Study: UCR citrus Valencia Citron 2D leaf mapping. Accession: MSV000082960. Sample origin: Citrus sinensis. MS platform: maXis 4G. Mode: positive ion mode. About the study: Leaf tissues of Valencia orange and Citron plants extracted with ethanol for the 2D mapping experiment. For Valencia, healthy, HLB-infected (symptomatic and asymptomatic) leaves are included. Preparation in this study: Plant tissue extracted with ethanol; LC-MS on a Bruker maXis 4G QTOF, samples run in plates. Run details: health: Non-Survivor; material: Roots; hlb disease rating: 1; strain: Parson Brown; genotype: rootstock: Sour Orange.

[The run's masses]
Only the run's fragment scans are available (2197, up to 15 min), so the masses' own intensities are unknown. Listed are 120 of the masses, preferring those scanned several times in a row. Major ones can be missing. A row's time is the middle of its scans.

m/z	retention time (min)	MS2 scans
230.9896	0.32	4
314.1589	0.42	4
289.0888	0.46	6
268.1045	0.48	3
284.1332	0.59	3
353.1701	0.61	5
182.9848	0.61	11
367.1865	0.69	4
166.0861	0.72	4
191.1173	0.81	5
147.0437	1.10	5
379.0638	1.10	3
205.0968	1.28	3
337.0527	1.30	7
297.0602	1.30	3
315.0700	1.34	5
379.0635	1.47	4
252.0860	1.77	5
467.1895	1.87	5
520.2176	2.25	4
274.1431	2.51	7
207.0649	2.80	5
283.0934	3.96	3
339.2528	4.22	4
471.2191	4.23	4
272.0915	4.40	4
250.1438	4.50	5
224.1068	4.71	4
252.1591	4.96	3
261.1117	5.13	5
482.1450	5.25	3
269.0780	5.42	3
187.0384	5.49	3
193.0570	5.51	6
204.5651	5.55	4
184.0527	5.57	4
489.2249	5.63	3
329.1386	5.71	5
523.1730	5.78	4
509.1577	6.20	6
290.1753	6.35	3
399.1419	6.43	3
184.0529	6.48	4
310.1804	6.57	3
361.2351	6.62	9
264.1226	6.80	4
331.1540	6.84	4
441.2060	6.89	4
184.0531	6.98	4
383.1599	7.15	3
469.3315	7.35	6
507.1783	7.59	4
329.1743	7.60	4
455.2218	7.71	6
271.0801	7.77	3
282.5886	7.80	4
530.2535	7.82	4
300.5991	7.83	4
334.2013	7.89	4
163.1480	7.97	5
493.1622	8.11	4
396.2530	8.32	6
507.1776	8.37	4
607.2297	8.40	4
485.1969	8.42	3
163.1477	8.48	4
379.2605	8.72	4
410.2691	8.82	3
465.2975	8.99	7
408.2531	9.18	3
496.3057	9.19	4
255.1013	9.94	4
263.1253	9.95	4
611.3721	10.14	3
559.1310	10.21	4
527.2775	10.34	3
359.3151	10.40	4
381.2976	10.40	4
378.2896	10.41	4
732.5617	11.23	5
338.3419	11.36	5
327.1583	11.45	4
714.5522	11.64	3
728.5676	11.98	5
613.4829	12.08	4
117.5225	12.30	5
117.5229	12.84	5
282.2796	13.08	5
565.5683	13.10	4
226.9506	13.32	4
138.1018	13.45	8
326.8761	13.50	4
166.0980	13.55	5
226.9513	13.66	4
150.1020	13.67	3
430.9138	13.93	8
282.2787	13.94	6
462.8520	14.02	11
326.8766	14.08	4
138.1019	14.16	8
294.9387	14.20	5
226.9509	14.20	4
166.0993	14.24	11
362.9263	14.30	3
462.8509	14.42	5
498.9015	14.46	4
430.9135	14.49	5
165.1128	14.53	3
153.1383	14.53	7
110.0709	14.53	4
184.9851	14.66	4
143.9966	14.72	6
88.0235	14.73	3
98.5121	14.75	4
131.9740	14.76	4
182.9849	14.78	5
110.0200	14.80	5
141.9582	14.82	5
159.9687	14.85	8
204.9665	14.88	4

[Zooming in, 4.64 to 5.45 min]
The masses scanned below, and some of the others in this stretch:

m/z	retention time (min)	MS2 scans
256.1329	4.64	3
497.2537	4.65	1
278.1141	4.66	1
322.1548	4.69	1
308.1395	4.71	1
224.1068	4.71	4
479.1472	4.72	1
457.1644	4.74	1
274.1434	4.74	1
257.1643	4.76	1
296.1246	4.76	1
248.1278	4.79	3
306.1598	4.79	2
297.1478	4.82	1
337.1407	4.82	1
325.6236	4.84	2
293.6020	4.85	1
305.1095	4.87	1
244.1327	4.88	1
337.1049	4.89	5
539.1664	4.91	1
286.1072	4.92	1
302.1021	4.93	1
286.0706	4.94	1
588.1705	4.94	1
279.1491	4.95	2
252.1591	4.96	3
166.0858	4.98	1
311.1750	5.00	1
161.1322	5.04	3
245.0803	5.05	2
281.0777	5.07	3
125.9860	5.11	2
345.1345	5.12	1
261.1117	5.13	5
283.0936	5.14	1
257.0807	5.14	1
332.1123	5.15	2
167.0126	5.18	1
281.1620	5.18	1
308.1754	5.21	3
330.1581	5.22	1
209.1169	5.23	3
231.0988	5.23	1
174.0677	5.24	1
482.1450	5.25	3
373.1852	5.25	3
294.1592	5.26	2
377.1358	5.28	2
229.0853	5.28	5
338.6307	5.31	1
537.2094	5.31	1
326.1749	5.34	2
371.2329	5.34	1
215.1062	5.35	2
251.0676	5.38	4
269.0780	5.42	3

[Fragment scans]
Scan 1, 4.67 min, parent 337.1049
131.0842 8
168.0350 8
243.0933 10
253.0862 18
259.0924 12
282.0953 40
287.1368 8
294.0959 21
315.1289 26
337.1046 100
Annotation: Composition C18H18NaO5+; not identified further. This ion alone may not settle the call.

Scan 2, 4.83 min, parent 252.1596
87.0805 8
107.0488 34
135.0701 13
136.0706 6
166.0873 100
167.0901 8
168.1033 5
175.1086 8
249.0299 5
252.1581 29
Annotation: Best ion formula, uncertain: C14H22NO3+. A better scan would help confirm this.
Fragment ions: m/z 87.0805 C5H11O+; m/z 107.0488 C7H7O+; m/z 166.0873 C9H12NO2+ loss of C5H10O; m/z 252.1581 precursor

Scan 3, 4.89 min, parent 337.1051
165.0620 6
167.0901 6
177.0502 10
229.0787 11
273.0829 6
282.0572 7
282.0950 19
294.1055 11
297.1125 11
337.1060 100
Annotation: Best ion formula, uncertain: C18H18NaO5+. This ion alone may not settle the call.

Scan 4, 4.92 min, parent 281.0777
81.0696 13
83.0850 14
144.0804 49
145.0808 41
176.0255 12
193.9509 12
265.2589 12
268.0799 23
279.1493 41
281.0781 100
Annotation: Composition C15H14NaO4+; not identified further. This ion alone may not settle the call. Some main peaks are unassigned, so the spectrum may be mixed.

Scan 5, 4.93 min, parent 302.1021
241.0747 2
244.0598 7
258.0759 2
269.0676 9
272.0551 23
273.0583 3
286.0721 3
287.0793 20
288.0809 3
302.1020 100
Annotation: C16H16NO5+; most likely C16H15NO5 as [M+H]+. No structure assigned. Likely class: Quinolines and derivatives.
Fragment ions: m/z 244.0598 C13H10NO4+ loss of C3H6O; m/z 258.0759 C14H12NO4+ loss of C2H4O; m/z 272.0551 C14H10NO5+ loss of C2H6; m/z 286.0721 C15H12NO5+ loss of CH4; m/z 302.1020 precursor
Possible structures for C16H15NO5 [M+H]+ (probability): Citrusinine I, COc1cc(O)c2c(=O)c3cccc(O)c3n(C)c2c1OC 0.35; Citpressine I, COc1cc(O)c2c(=O)c3ccc(O)c(OC)c3n(C)c2c1 0.06; none of these 0.59

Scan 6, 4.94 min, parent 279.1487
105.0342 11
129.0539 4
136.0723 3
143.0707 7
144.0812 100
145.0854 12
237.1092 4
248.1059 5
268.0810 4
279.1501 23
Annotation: C18H19N2O+; most likely C18H18N2O as [M+H]+. No structure assigned. A better scan would help confirm this.
Fragment ions: m/z 105.0342 C7H5O+; m/z 144.0812 C10H10N+; m/z 248.1059 C17H14NO+ loss of CH5N; m/z 279.1501 precursor
Possible structures for C18H18N2O [M+H]+ (probability): N-[2-(1H-indol-3-yl)ethyl]-2-phenylacetamide, O=C(Cc1ccccc1)NCCc1c[nH]c2ccccc12 0.11; none of these 0.89

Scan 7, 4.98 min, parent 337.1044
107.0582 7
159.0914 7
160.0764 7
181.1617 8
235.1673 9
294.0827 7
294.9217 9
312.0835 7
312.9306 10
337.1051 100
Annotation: Composition C18H18NaO5+; not identified further. This ion alone may not settle the call.

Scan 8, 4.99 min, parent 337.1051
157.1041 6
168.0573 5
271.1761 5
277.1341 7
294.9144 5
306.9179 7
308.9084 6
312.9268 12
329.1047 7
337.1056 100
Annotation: Best ion formula, uncertain: C18H18NaO5+. This ion alone may not settle the call.

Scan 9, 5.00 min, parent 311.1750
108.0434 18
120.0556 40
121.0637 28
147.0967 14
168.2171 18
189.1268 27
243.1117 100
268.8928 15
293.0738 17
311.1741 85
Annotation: C19H23N2O2+; most likely C19H22N2O2 as [M+H]+. No structure assigned.
Fragment ions: m/z 108.0434 C6H6NO+; m/z 121.0637 C8H9O+; m/z 189.1268 C13H17O+; m/z 243.1117 C14H15N2O2+ loss of C5H8; m/z 311.1741 precursor

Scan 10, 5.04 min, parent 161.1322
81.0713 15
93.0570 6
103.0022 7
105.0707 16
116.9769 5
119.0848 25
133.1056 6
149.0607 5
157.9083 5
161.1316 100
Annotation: Composition C12H17+; not identified further.

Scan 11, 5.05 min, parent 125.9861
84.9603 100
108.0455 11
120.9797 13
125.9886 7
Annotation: Likely calcium adduct ion: CaC3H4NO2+. A better scan would help confirm this.

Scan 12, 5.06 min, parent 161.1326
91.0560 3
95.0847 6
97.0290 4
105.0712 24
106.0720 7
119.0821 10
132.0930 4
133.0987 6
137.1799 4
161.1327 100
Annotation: Composition C12H17+; not identified further. A better scan would help confirm this.

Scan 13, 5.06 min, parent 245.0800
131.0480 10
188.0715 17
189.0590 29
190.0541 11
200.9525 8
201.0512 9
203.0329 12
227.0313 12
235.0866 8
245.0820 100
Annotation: Composition C14H13O4+; not identified further. A better scan would help confirm this.

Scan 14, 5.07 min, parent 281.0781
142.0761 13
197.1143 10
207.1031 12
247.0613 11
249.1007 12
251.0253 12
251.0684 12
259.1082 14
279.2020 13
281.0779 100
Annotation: Composition C15H14NaO4+; not identified further. This ion alone may not settle the call.

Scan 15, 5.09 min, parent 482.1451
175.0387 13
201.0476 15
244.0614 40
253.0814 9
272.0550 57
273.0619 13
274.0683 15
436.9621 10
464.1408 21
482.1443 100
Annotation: C25H24NO9+; most likely C25H23NO9 as [M+H]+. No structure assigned. A better scan would help confirm this.
Fragment ions: m/z 175.0387 C10H7O3+; m/z 244.0614 C13H10NO4+; m/z 272.0550 C14H10NO5+; m/z 273.0619 C11H13O8+; m/z 482.1443 precursor

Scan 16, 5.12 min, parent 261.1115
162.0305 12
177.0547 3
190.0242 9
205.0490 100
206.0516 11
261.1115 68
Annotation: Composition C15H17O4+; not identified further. Likely class: Coumarins and derivatives.
Fragment ions: m/z 205.0490 C11H9O4+ loss of C4H8; m/z 261.1115 precursor

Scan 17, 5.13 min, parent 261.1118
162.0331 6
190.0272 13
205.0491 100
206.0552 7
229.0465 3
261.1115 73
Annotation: C15H17O4+; most likely C15H16O4 as [M+H]+. No structure assigned. Likely class: Coumarins and derivatives.
Fragment ions: m/z 205.0491 C11H9O4+ loss of C4H8; m/z 261.1115 precursor

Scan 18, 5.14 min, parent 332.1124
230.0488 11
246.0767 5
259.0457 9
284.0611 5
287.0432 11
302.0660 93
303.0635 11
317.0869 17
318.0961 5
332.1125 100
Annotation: [M+H]+ of C17H17NO6; a weak lead is Citibrasine, COc1c(OC)c(OC)c2c(c1O)c(=O)c1cccc(O)c1n2C or something close to it. Likely class: Quinolines and derivatives.
Fragment ions: m/z 246.0767 C13H12NO4+ loss of C4H6O2; m/z 302.0660 C15H12NO6+ loss of C2H6; m/z 318.0961 C16H16NO6+ loss of CH2; m/z 332.1125 precursor
Possible structures for C17H17NO6 [M+H]+ (probability): Citibrasine, COc1c(OC)c(OC)c2c(c1O)c(=O)c1cccc(O)c1n2C 0.18; none of these 0.82

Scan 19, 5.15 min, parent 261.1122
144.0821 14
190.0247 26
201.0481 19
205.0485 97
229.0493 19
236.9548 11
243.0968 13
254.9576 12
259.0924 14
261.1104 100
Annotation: Composition C15H17O4+; not identified further.
Fragment ions: m/z 205.0485 C11H9O4+ loss of C4H8; m/z 261.1104 precursor

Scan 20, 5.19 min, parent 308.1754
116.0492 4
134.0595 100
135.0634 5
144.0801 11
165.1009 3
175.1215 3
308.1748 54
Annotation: Likely Evodiamide, CNc1ccccc1C(=O)N(C)CCc1c[nH]c2ccccc12 (C19H21N3O, [M+H]+).
Fragment ions: m/z 116.0492 C8H6N+ (*c1c[nH]c2ccccc12); m/z 134.0595 C8H8NO+ (*C(=O)c1ccccc1NC); m/z 144.0801 C10H10N+ (*CCc1c[nH]c2ccccc12); m/z 308.1748 precursor
Possible structures for C19H21N3O [M+H]+ (probability): Evodiamide, CNc1ccccc1C(=O)N(C)CCc1c[nH]c2ccccc12 0.74; none of these 0.26

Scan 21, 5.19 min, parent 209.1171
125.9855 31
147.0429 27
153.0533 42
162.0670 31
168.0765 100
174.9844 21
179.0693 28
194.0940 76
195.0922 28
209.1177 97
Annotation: Composition C12H17O3+; not identified further.
Fragment ions: m/z 147.0429 C9H7O2+; m/z 153.0533 C8H9O3+ loss of C4H8; m/z 179.0693 C10H11O3+ loss of C2H6; m/z 209.1177 precursor
Possible structures for C12H16O3 [M+H]+ (probability): Elemicin, C=CCc1cc(OC)c(OC)c(OC)c1 0.24; alpha-Asarone, CC=Cc1cc(OC)c(OC)cc1OC 0.16; gamma-Asarone, C=CCc1cc(OC)c(OC)cc1OC 0.14; 1,3,5-trimethoxy-2-prop-2-enylbenzene, C=CCc1c(OC)cc(OC)cc1OC 0.03; none of these 0.43

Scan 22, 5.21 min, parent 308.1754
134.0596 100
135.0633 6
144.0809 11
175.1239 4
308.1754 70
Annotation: Likely Evodiamide, CNc1ccccc1C(=O)N(C)CCc1c[nH]c2ccccc12 (C19H21N3O, [M+H]+).
Fragment ions: m/z 134.0596 C8H8NO+ (*C(=O)c1ccccc1NC); m/z 144.0809 C10H10N+ (*CCc1c[nH]c2ccccc12); m/z 308.1754 precursor
Possible structures for C19H21N3O [M+H]+ (probability): Evodiamide, CNc1ccccc1C(=O)N(C)CCc1c[nH]c2ccccc12 0.74; none of these 0.26

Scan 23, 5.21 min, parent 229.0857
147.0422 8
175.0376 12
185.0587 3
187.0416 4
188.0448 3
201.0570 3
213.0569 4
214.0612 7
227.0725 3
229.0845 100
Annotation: Composition C14H13O3+; not identified further.

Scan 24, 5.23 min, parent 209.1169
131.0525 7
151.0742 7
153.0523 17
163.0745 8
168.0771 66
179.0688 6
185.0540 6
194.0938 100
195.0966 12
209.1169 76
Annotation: Tentatively Elemicin, C=CCc1cc(OC)c(OC)c(OC)c1 (C12H16O3, [M+H]+).
Fragment ions: m/z 151.0742 C9H11O2+ loss of C3H6O; m/z 163.0745 C10H11O2+ loss of C2H6O; m/z 179.0688 C10H11O3+ loss of C2H6; m/z 209.1169 precursor
Possible structures for C12H16O3 [M+H]+ (probability): Elemicin, C=CCc1cc(OC)c(OC)c(OC)c1 0.51; gamma-Asarone, C=CCc1cc(OC)c(OC)cc1OC 0.15; 1,2,3-trimethoxy-4-prop-2-enylbenzene, C=CCc1ccc(OC)c(OC)c1OC 0.05; none of these 0.29

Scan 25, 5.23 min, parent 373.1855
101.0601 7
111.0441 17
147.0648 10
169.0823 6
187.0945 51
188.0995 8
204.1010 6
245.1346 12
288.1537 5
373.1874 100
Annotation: Composition C18H29O8+; not identified further. A better scan would help confirm this.
Fragment ions: m/z 101.0601 C5H9O2+; m/z 111.0441 C6H7O2+; m/z 147.0648 C6H11O4+; m/z 187.0945 C9H15O4+; m/z 373.1874 precursor

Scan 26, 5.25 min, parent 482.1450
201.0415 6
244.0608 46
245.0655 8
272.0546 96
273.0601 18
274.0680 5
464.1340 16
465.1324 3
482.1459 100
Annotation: C25H24NO9+; most likely C25H23NO9 as [M+H]+. No structure assigned.
Fragment ions: m/z 244.0608 C13H10NO4+; m/z 272.0546 C14H10NO5+; m/z 464.1340 C25H22NO8+ loss of H2O; m/z 482.1459 precursor

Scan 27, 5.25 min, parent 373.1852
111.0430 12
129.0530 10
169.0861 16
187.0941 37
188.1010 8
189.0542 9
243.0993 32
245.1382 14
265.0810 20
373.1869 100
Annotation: Composition C18H29O8+; not identified further. A better scan would help confirm this.

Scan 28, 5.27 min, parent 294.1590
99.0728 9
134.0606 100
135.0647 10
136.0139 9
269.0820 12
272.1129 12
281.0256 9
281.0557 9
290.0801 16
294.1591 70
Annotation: Likely N-[2-(1H-indol-3-yl)ethyl]-2-(methylamino)benzamide, CNc1ccccc1C(=O)NCCc1c[nH]c2ccccc12 (C18H19N3O, [M+H]+). Likely class: Indoles and derivatives. A better scan would help confirm this.
Fragment ions: m/z 134.0606 C8H8NO+ (*C(=O)c1ccccc1NC); m/z 294.1591 precursor
Possible structures for C18H19N3O [M+H]+ (probability): N-[2-(1H-indol-3-yl)ethyl]-2-(methylamino)benzamide, CNc1ccccc1C(=O)NCCc1c[nH]c2ccccc12 0.75; none of these 0.25

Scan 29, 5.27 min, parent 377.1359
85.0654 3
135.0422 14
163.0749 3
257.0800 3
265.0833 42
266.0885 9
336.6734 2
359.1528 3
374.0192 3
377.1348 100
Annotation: Best ion formula, uncertain: C21H22NaO5+.
Fragment ions: m/z 85.0654 C5H9O+; m/z 135.0422 C6H8NaO2+; m/z 163.0749 C10H11O2+; m/z 377.1348 precursor

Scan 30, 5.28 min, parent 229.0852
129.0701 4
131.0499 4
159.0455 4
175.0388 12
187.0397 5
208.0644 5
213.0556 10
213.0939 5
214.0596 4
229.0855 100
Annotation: Composition C14H13O3+; not identified further.

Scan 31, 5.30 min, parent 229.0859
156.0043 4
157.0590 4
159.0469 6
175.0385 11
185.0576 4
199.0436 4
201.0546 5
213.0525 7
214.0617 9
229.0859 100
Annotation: Composition C14H13O3+; not identified further.

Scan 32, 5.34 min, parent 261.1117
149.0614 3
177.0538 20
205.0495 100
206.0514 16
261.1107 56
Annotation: Composition C15H17O4+; not identified further. Likely class: Coumarins and derivatives.
Fragment ions: m/z 177.0538 C10H9O3+ loss of C5H8O; m/z 205.0495 C11H9O4+ loss of C4H8; m/z 261.1107 precursor

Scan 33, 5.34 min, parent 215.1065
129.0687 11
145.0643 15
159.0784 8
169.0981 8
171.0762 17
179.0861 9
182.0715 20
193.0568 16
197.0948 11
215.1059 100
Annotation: Composition C14H15O2+; not identified further.

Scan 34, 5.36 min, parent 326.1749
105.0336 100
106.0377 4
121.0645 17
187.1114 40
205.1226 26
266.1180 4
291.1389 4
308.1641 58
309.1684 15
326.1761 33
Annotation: Composition C20H24NO3+; not identified further.
Fragment ions: m/z 105.0336 C7H5O+; m/z 121.0645 C8H9O+; m/z 187.1114 C13H15O+; m/z 205.1226 C13H17O2+; m/z 308.1641 C20H22NO2+ loss of H2O; m/z 326.1761 precursor

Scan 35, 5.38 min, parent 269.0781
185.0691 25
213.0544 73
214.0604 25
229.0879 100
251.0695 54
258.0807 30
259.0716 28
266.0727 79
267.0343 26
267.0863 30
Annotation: Best ion formula, uncertain: C14H14NaO4+. A better scan would help confirm this. Some main peaks are unassigned, so the spectrum may be mixed.

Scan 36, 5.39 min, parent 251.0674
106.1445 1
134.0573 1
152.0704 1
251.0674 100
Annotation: Best ion formula, uncertain: C14H12NaO3+. This ion alone may not settle the call.

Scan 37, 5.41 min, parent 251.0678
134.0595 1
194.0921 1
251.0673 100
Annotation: Composition C14H12NaO3+; not identified further. This ion alone may not settle the call.

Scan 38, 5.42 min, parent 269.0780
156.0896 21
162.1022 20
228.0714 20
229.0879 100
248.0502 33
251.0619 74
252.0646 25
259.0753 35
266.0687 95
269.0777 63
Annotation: Best ion formula, uncertain: C14H14NaO4+. A better scan would help confirm this. Some main peaks are unassigned, so the spectrum may be mixed.

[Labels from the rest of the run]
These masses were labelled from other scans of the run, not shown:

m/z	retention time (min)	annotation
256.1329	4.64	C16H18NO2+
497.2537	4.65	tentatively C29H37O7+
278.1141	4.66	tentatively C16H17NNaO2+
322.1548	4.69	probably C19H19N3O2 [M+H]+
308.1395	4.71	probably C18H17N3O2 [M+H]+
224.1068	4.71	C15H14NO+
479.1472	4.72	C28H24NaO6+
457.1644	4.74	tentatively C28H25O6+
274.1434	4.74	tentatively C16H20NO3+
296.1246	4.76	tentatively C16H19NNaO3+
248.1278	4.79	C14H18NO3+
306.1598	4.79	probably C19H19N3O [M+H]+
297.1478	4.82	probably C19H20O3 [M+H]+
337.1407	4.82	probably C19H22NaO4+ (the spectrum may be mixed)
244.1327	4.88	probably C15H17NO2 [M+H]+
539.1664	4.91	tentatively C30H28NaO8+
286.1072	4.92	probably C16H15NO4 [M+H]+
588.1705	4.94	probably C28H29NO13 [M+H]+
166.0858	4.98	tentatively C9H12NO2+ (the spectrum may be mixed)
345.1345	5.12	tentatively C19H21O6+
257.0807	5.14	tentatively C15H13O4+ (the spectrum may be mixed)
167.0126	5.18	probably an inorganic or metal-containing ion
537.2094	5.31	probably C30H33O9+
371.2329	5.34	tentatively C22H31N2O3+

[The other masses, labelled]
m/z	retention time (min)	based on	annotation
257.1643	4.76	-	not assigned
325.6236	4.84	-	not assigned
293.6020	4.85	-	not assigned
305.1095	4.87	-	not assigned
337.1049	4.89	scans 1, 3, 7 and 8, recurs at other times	probably C18H18NaO5+ (perhaps background, or a peak's tail)
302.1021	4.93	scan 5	probably C16H15NO5 [M+H]+
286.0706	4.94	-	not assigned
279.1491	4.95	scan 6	probably C18H18N2O [M+H]+
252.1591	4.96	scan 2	tentatively C14H22NO3+
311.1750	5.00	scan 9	probably C19H22N2O2 [M+H]+
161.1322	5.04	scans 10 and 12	probably C12H17+
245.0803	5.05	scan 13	probably C14H13O4+
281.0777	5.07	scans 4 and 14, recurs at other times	probably C15H14NaO4+ (the spectrum may be mixed) (perhaps background, or a peak's tail)
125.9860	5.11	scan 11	probably a calcium adduct ion
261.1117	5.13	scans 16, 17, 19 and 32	probably C15H16O4 [M+H]+
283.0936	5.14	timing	probably [M+Na]+ of the molecule that gives 261.1117 (C15H16O4)
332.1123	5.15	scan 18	tentatively Citibrasine or an isomer, C17H17NO6 [M+H]+
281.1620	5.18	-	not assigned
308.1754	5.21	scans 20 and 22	likely Evodiamide, C19H21N3O [M+H]+
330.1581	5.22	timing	probably [M+Na]+ of the molecule that gives 308.1754 (likely Evodiamide)
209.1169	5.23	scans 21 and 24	tentatively Elemicin, C12H16O3 [M+H]+
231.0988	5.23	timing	probably [M+Na]+ of the molecule that gives 209.1169 (tentatively Elemicin)
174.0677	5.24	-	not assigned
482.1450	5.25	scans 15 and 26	probably C25H23NO9 [M+H]+
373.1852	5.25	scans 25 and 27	probably C18H29O8+
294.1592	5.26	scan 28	likely N-[2-(1H-indol-3-yl)ethyl]-2-(methylamino)benzamide, C18H19N3O [M+H]+
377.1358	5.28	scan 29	tentatively C21H22NaO5+
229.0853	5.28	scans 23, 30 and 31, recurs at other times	probably C14H13O3+ (perhaps background, or a peak's tail)
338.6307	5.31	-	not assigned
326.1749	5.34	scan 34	C20H24NO3+
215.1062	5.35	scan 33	probably C14H15O2+
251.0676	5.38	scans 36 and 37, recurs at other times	tentatively C14H12NaO3+ (perhaps background, or a peak's tail)
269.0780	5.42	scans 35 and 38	tentatively C14H14NaO4+ (the spectrum may be mixed)

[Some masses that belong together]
- At 5.13 min, 2 masses probably come from one molecule, C15H16O4: 261.1117 [M+H]+ and 283.0936 [M+Na]+.
- At 5.21 min, 2 masses probably come from one molecule, likely Evodiamide (C19H21N3O): 308.1754 [M+H]+ and 330.1581 [M+Na]+.
- At 5.23 min, 2 masses probably come from one molecule, tentatively Elemicin (C12H16O3): 209.1169 [M+H]+ and 231.0988 [M+Na]+.